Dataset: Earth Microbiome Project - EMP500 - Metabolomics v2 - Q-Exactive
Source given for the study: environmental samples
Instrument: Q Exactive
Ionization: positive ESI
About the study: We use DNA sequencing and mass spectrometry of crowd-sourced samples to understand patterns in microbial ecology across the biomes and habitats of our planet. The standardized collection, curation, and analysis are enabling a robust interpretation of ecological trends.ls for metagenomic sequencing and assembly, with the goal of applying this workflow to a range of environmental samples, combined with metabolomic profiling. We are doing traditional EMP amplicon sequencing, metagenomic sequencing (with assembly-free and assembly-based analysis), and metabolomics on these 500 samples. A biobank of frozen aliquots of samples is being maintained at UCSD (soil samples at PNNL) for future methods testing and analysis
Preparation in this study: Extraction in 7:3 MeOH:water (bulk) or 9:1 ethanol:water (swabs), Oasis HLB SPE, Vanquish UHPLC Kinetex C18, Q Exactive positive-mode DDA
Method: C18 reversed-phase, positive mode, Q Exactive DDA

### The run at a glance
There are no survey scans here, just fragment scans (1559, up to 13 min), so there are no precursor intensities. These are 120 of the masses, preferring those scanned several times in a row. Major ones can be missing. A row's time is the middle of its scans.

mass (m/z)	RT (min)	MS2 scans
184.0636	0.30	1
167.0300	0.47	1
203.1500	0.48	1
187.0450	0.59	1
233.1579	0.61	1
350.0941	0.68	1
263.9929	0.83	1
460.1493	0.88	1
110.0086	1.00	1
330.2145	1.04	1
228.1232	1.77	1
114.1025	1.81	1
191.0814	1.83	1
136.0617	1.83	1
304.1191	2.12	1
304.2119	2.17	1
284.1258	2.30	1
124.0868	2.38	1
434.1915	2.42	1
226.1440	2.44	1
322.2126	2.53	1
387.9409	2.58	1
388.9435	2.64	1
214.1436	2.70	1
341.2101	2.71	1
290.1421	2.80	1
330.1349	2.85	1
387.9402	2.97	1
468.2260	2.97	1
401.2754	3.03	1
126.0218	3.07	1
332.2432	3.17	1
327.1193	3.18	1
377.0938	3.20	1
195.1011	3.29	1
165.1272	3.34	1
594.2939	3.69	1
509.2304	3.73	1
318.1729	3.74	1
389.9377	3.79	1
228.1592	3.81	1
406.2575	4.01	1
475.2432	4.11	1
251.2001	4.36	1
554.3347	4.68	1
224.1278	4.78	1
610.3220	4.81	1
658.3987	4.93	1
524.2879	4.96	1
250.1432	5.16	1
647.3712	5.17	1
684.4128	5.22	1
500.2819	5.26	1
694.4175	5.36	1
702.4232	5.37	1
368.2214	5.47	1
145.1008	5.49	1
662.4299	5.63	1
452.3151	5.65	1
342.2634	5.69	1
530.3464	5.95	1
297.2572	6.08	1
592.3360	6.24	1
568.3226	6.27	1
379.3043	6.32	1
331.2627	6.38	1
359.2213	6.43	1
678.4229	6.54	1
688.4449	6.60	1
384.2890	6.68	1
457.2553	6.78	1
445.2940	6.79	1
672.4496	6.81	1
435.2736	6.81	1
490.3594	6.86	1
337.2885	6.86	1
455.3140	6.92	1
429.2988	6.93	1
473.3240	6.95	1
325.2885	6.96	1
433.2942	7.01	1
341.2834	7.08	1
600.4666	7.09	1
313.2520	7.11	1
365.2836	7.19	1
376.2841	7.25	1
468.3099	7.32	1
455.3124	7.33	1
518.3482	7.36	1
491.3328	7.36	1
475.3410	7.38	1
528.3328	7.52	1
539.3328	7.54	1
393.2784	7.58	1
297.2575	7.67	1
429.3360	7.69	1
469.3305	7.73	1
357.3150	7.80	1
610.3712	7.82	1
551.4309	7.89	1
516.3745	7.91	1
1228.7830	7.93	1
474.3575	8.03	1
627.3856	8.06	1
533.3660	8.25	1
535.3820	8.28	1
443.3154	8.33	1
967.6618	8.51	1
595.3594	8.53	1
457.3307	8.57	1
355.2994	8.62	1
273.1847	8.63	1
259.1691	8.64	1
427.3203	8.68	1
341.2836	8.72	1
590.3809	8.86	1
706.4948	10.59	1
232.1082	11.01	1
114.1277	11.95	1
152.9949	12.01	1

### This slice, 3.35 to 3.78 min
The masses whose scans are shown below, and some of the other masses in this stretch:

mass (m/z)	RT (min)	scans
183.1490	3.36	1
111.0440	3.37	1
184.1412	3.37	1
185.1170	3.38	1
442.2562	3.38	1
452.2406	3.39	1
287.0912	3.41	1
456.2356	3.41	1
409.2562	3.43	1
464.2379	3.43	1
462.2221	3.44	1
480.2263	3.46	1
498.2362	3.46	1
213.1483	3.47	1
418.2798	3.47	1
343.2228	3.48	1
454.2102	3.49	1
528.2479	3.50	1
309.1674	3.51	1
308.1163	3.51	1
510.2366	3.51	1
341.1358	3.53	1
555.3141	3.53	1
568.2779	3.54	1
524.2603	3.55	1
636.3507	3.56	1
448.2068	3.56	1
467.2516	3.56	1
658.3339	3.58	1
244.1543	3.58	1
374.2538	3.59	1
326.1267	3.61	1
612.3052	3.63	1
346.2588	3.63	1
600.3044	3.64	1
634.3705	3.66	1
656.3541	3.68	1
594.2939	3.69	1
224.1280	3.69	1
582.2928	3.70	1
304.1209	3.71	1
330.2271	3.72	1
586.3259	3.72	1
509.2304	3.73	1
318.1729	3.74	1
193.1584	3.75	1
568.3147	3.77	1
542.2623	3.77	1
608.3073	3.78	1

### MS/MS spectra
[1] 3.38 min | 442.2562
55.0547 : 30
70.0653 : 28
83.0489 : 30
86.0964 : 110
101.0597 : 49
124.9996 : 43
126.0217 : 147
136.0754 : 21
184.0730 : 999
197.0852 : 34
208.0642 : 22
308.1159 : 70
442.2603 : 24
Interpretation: A weak lead: LPC 11:0;O, C19H40NO8P, [M+H]+. Confidence 0.54.

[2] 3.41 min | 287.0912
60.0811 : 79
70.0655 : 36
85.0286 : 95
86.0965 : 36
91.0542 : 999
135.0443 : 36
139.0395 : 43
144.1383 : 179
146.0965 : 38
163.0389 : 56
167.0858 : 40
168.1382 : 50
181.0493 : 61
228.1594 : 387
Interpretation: Assigned ions: 181.0493 C9H9O4+, 167.0858 C13H11+, 163.0389 C9H7O3+, 139.0395 C7H7O3+, 91.0542 C7H7+, 85.0286 C4H5O2+. Best ion formula, uncertain: C16H15O5+. Confidence 0.87.

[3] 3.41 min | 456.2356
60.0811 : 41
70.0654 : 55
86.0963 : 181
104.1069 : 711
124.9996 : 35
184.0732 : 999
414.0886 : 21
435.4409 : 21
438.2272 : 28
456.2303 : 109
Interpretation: Peaks explained: 184.0732 C5H15NO4P+, 104.1069 C5H14NO+, 86.0963 C5H12N+. Composition C19H39NO9P+; not identified further. Confidence 0.91. Class: Glycerophospholipids.

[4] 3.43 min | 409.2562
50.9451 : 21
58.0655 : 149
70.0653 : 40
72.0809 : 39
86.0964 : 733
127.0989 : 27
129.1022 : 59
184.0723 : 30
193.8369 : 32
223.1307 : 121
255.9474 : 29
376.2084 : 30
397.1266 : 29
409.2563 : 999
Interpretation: By mass alone: 129.1022 C6H13N2O+, 86.0964 C5H12N+, 72.0809 C4H10N+, 70.0653 C4H8N+, 58.0655 C3H8N+. No confident formula. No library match.

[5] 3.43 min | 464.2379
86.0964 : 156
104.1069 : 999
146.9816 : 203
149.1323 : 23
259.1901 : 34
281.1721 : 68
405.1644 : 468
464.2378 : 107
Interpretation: Elutes with scan 1, and the two masses fit one molecule, C19H40NO8P, as [M+H]+ there and [M+Na]+ here. Neutral losses: C3H9N to 405.1644. Fragment formulas: 405.1644 C16H31NaO8P+, 146.9816 C2H5NaO4P+, 104.1069 C5H14NO+, 86.0964 C5H12N+. A weak lead: LPC 11:0;O, C19H40NO8P, [M+Na]+. Confidence 0.55.

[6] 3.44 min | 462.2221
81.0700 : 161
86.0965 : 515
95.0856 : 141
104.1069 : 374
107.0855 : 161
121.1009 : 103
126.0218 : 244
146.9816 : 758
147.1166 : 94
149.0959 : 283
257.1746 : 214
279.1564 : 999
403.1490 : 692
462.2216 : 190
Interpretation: Neutral losses: C3H9N to 403.1490. A weak lead: PC 11:0, C19H38NO8P, [M+Na]+. Another ion of the same compound would help confirm this. Confidence 0.61.

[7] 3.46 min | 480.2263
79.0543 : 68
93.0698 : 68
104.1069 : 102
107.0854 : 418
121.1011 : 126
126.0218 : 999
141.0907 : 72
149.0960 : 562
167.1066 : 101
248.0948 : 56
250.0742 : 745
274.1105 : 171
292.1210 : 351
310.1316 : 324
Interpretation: By mass alone: 149.0960 C10H13O+, 141.0907 C8H13O2+, 107.0854 C8H11+, 104.1069 C5H14NO+, 79.0543 C6H7+. Ranked ion formulas (unconfirmed): C21H38NO9S+, score 0.31. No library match.

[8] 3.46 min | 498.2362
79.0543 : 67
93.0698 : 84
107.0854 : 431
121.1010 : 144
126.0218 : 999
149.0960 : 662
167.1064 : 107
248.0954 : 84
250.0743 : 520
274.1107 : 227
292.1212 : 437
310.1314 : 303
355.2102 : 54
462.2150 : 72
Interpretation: By mass alone: 149.0960 C10H13O+, 107.0854 C8H11+, 93.0698 C7H9+, 79.0543 C6H7+. Ranked ion formulas (unconfirmed): C21H40NO10S+, score 0.47. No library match.

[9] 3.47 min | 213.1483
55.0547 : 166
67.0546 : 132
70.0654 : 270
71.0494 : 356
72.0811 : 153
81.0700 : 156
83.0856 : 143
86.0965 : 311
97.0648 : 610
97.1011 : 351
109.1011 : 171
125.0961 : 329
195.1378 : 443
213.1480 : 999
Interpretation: Neutral losses: H2O to 195.1378. By mass alone: 125.0961 C8H13O+, 109.1011 C8H13+, 97.1011 C7H13+, 97.0648 C6H9O+, 71.0494 C4H7O+. No confident formula. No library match.

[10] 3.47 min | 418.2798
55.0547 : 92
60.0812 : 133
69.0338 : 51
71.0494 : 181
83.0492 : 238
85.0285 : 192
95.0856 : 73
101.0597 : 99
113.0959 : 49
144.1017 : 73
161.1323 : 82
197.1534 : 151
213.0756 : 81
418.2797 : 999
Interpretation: Assigned product ions: 85.0285 C4H5O2+, 83.0492 C5H7O+. A weak lead: CAR 14:1;O3, C21H39NO7, [M+H]+. Confidence 0.50.

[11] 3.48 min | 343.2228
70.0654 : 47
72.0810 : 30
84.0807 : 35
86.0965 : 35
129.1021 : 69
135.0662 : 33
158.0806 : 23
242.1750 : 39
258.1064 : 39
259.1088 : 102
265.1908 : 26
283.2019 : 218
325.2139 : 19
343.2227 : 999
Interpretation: Neutral losses: C2H4O2 to 283.2019. Best ion formula, uncertain: C17H31N2O5+. Confidence 0.61.

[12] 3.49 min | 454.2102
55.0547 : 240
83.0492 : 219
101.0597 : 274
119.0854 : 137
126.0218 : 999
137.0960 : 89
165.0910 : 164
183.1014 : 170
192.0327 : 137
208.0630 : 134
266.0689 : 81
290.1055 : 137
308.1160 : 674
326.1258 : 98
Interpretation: Best ion formula, uncertain: C19H36NO9S+. Confidence 0.57.

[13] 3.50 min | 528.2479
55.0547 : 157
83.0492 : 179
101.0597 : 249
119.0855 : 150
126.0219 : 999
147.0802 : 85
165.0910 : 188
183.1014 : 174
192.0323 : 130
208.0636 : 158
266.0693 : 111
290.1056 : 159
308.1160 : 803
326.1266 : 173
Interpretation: By mass alone: 119.0855 C9H11+, 101.0597 C5H9O2+, 83.0492 C5H7O+, 55.0547 C4H7+. No confident formula. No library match.

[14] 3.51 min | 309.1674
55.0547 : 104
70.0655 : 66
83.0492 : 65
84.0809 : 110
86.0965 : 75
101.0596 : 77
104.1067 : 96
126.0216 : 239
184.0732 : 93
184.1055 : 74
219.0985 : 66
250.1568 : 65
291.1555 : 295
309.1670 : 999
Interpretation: By mass alone: 104.1067 C5H14NO+, 101.0596 C5H9O2+, 86.0965 C5H12N+, 84.0809 C5H10N+, 55.0547 C4H7+. Commonly read as 104.1067 (choline), 84.0809 (lysine or pipecolate immonium), though other structures fit. No confident formula. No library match.

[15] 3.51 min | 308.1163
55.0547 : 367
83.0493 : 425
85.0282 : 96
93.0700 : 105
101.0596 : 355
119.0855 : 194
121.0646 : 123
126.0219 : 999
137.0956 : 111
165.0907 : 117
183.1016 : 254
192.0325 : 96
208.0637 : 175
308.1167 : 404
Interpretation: Fragment formulas: 126.0219 C2H8NO3S+, 83.0493 C5H7O+, 55.0547 C4H7+. Best ion formula, uncertain: C12H22NO6S+. Confidence 0.56.

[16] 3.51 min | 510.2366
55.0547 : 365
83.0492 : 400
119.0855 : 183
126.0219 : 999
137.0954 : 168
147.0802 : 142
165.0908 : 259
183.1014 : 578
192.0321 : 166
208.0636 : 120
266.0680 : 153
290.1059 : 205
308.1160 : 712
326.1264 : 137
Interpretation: By mass alone: 119.0855 C9H11+, 83.0492 C5H7O+, 55.0547 C4H7+. Ranked ion formulas (unconfirmed): C22H40NO10S+, score 0.42. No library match.

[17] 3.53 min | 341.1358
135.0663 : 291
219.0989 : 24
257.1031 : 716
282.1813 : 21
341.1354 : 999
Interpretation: C16H17N6O3+; most likely C16H16N6O3 as [M+H]+. No structure assigned. Confidence 0.74.
Possible structures for C16H16N6O3 [M+H]+ (probability):
clathridimine, CN1C(=N)NC(=Nc2nc(Cc3ccc4c(c3)OCO4)cn2C)C1=O, p=25%
Cc1noc(CNc2ncc(Cc3ccc4c(c3)OCO4)c(N)n2)n1 (in silico), p=5%
other, p=70%

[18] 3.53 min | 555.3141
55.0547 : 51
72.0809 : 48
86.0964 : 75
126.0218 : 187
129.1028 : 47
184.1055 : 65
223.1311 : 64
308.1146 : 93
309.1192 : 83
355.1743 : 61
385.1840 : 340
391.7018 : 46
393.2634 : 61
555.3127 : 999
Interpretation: By mass alone: 86.0964 C5H12N+, 72.0809 C4H10N+, 55.0547 C4H7+. Commonly read as 86.0964 (leucine or isoleucine immonium), though other structures fit. No confident formula. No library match.

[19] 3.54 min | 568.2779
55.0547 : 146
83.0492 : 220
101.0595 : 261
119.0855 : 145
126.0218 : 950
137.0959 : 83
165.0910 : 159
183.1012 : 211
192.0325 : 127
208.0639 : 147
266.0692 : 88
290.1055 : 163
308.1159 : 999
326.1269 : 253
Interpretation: By mass alone: 137.0959 C9H13O+, 119.0855 C9H11+, 101.0595 C5H9O2+, 83.0492 C5H7O+, 55.0547 C4H7+. Ranked ion formulas (unconfirmed): C25H46NO11S+, score 0.17. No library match.

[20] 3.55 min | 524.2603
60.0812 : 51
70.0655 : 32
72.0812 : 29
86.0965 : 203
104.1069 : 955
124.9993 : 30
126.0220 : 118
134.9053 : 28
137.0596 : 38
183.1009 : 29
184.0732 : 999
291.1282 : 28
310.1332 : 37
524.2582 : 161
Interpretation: By mass alone: 104.1069 C5H14NO+, 86.0965 C5H12N+, 60.0812 C3H10N+. Commonly read as 104.1069 (choline), though other structures fit. No confident formula. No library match.

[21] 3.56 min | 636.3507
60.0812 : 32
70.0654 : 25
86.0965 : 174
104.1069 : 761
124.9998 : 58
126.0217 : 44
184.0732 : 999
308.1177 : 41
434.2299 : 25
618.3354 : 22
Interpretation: Best ion formula, uncertain: C30H55NO11P+. Confidence 0.74. Class: Glycerophospholipids.

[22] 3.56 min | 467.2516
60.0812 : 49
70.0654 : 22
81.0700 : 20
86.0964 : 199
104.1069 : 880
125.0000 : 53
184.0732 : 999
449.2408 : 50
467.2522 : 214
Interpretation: By mass alone: 104.1069 C5H14NO+, 86.0964 C5H12N+. Commonly read as 104.1069 (choline), though other structures fit. Ranked ion formulas (unconfirmed): C25H36N2NaO5+, score 0.28. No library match.

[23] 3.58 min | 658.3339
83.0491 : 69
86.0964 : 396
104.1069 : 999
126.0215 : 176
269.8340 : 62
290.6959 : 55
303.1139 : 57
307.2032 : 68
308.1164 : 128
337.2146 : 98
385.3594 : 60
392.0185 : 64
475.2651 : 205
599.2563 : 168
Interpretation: Best ion formula, uncertain: C30H54NNaO11P+. Another ion of the same compound would help confirm this. Confidence 0.71.

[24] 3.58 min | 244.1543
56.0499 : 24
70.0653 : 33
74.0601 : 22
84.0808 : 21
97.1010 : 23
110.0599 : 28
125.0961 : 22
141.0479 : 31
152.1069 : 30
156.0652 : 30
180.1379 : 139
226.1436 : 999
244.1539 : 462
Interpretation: Peaks explained: 226.1436 C12H20NO3+, 180.1379 C11H18NO+. Composition C12H22NO4+; not identified further. Confidence 0.99.

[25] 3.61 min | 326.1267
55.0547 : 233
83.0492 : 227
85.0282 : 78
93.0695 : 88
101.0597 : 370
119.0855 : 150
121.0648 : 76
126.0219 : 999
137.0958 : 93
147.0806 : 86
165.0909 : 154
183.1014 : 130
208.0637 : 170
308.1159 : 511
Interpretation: Composition C12H24NO7S+; not identified further. Confidence 0.93. Class: Fatty Acyls.

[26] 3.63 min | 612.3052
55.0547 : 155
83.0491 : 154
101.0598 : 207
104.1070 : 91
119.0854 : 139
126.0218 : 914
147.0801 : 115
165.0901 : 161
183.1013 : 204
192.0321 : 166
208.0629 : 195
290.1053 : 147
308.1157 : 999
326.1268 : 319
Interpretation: By mass alone: 119.0854 C9H11+, 104.1070 C5H14NO+, 101.0598 C5H9O2+, 83.0491 C5H7O+, 55.0547 C4H7+. No confident formula. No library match.

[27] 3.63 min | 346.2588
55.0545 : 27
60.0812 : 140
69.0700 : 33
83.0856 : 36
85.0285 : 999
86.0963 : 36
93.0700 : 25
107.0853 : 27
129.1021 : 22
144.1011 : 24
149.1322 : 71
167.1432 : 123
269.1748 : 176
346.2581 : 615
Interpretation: Assigned product ions: 269.1748 C15H25O4+, 85.0285 C4H5O2+. Fragments are those of a acylcarnitine. Mass fits CAR 11:0;O, C18H35NO5, as [M+H]+. The places of the oxygens and of any double bond are not determined.

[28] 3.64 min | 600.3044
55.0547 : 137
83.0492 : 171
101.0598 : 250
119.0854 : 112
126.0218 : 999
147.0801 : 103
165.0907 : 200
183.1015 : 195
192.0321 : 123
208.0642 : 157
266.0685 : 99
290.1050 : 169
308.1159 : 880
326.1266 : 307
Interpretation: Ranked ion formulas (unconfirmed): C26H50NO12S+, score 0.80. Assuming C26H50NO12S+: fragment formulas: 326.1266 C12H24NO7S+, 308.1159 C12H22NO6S+, 165.0907 C10H13O2+, 101.0598 C5H9O2+. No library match.

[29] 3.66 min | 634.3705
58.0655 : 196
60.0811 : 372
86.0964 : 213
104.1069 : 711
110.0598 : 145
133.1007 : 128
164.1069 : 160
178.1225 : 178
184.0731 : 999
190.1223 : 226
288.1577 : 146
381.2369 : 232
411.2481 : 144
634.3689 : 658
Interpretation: By mass alone: 164.1069 C10H14NO+, 104.1069 C5H14NO+, 86.0964 C5H12N+, 60.0811 C3H10N+, 58.0655 C3H8N+. Commonly read as 104.1069 (choline), though other structures fit. No confident formula. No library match.

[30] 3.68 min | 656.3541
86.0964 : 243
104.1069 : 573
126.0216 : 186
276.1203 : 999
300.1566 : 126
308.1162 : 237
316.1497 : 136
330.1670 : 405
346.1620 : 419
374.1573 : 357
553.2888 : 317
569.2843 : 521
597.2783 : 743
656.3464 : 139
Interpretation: By mass alone: 104.1069 C5H14NO+, 86.0964 C5H12N+. Commonly read as 104.1069 (choline), 86.0964 (leucine or isoleucine immonium), though other structures fit. Ranked ion formulas (unconfirmed): C35H50N3O9+, score 0.09. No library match.

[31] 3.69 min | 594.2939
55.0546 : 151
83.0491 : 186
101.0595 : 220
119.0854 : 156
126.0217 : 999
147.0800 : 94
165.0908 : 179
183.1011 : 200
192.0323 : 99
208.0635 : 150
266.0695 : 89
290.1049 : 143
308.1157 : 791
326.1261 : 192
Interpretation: Peaks explained: 308.1157 C12H22NO6S+, 126.0217 C2H8NO3S+, 101.0595 C5H9O2+. Best ion formula, uncertain: C27H48NO11S+. Confidence 0.63.

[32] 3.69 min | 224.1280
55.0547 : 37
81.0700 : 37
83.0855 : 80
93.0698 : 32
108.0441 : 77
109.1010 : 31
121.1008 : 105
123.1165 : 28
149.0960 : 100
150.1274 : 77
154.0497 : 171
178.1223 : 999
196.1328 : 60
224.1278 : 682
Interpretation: Assigned ions: 178.1223 C11H16NO+, 154.0497 C7H8NO3+. Composition C12H18NO3+; not identified further. Confidence 1.00. Class: Carboxylic acids and derivatives.

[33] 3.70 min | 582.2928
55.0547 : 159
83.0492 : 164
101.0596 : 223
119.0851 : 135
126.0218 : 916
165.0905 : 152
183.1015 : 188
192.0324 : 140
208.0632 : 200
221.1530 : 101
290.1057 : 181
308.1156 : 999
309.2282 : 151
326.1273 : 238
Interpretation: By mass alone: 119.0851 C9H11+, 101.0596 C5H9O2+, 83.0492 C5H7O+, 55.0547 C4H7+. No confident formula. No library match.

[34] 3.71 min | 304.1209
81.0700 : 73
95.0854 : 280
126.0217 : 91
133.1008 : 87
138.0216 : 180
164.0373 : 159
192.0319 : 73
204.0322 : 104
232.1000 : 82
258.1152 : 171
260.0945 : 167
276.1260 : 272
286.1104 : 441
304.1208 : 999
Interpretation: Composition C13H22NO5S+; not identified further. Confidence 0.99.

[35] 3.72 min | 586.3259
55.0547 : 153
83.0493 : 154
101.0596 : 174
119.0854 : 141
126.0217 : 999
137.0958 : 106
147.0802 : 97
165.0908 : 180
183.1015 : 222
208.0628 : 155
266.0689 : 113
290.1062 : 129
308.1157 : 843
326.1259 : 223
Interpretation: By mass alone: 137.0958 C9H13O+, 119.0854 C9H11+, 101.0596 C5H9O2+, 83.0493 C5H7O+, 55.0547 C4H7+. No confident formula. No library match.

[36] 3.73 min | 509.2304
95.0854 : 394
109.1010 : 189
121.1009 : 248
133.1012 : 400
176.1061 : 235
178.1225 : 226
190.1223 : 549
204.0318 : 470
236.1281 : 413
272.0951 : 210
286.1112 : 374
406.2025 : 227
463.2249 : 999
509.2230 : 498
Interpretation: Neutral losses: CH2O2 to 463.2249. By mass alone: 109.1010 C8H13+, 95.0854 C7H11+. Ranked ion formulas (unconfirmed): C25H37N2O7S+, score 0.59. Top candidate: [M+H]+ of C25H36N2O7S. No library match.

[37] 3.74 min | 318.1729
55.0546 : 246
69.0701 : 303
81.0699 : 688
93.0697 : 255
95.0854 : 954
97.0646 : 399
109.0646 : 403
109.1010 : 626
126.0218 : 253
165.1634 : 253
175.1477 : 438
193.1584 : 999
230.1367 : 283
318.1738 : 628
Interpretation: Peaks explained: 193.1584 C13H21O+, 175.1477 C13H19+, 109.1010 C8H13+, 109.0646 C7H9O+, 95.0854 C7H11+, 81.0699 C6H9+. C15H28NO4S+; most likely C15H27NO4S as [M+H]+. No structure assigned. Confidence 0.83.

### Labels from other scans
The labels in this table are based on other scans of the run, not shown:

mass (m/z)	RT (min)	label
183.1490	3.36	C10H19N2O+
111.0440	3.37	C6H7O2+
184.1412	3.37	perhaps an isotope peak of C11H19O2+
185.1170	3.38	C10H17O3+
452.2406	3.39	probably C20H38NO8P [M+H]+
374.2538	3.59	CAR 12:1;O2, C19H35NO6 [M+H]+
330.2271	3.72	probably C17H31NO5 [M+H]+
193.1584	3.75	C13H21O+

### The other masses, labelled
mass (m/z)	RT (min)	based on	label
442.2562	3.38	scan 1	tentatively LPC 11:0;O, C19H40NO8P [M+H]+
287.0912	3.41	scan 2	tentatively C16H15O5+
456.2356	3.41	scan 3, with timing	C19H39NO9P+, though it may just be [M+K]+ of the molecule that gives 418.2798 (tentatively CAR 14:1;O3)
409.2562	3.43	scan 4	not assigned
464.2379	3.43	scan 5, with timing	probably [M+Na]+ of the molecule that gives 442.2562 (tentatively LPC 11:0;O)
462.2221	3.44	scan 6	tentatively PC 11:0, C19H38NO8P [M+Na]+
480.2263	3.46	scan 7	not assigned
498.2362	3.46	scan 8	not assigned
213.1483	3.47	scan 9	not assigned
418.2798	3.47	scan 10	tentatively CAR 14:1;O3, C21H39NO7 [M+H]+
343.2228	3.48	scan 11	tentatively C17H31N2O5+
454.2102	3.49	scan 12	tentatively C19H36NO9S+
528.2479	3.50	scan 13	not assigned
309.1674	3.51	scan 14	not assigned
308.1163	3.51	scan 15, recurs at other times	tentatively C12H22NO6S+ (perhaps background, or a peak's tail)
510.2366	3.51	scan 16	not assigned
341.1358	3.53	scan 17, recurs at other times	probably C16H16N6O3 [M+H]+ (perhaps background, or a peak's tail)
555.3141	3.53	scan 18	not assigned
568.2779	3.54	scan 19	not assigned
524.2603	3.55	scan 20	not assigned
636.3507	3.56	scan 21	tentatively C30H55NO11P+
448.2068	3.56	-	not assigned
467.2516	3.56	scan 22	not assigned
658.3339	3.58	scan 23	tentatively C30H54NNaO11P+
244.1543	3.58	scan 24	C12H22NO4+
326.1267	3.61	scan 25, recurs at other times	C12H24NO7S+ (perhaps background, or a peak's tail)
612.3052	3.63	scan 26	not assigned
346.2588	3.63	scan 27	CAR 11:0;O, C18H35NO5 [M+H]+
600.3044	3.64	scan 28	not assigned
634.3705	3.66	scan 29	not assigned
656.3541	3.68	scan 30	not assigned
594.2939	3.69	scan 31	tentatively C27H48NO11S+
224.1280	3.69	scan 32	C12H18NO3+
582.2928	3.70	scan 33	not assigned
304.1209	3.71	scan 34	C13H22NO5S+
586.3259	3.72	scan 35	not assigned
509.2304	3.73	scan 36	not assigned
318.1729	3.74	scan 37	probably C15H27NO4S [M+H]+
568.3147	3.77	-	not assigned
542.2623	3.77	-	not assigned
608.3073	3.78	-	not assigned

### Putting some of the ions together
- At 3.38 min, 2 masses probably come from one molecule, tentatively LPC 11:0;O (C19H40NO8P): 442.2562 [M+H]+ and 464.2379 [M+Na]+.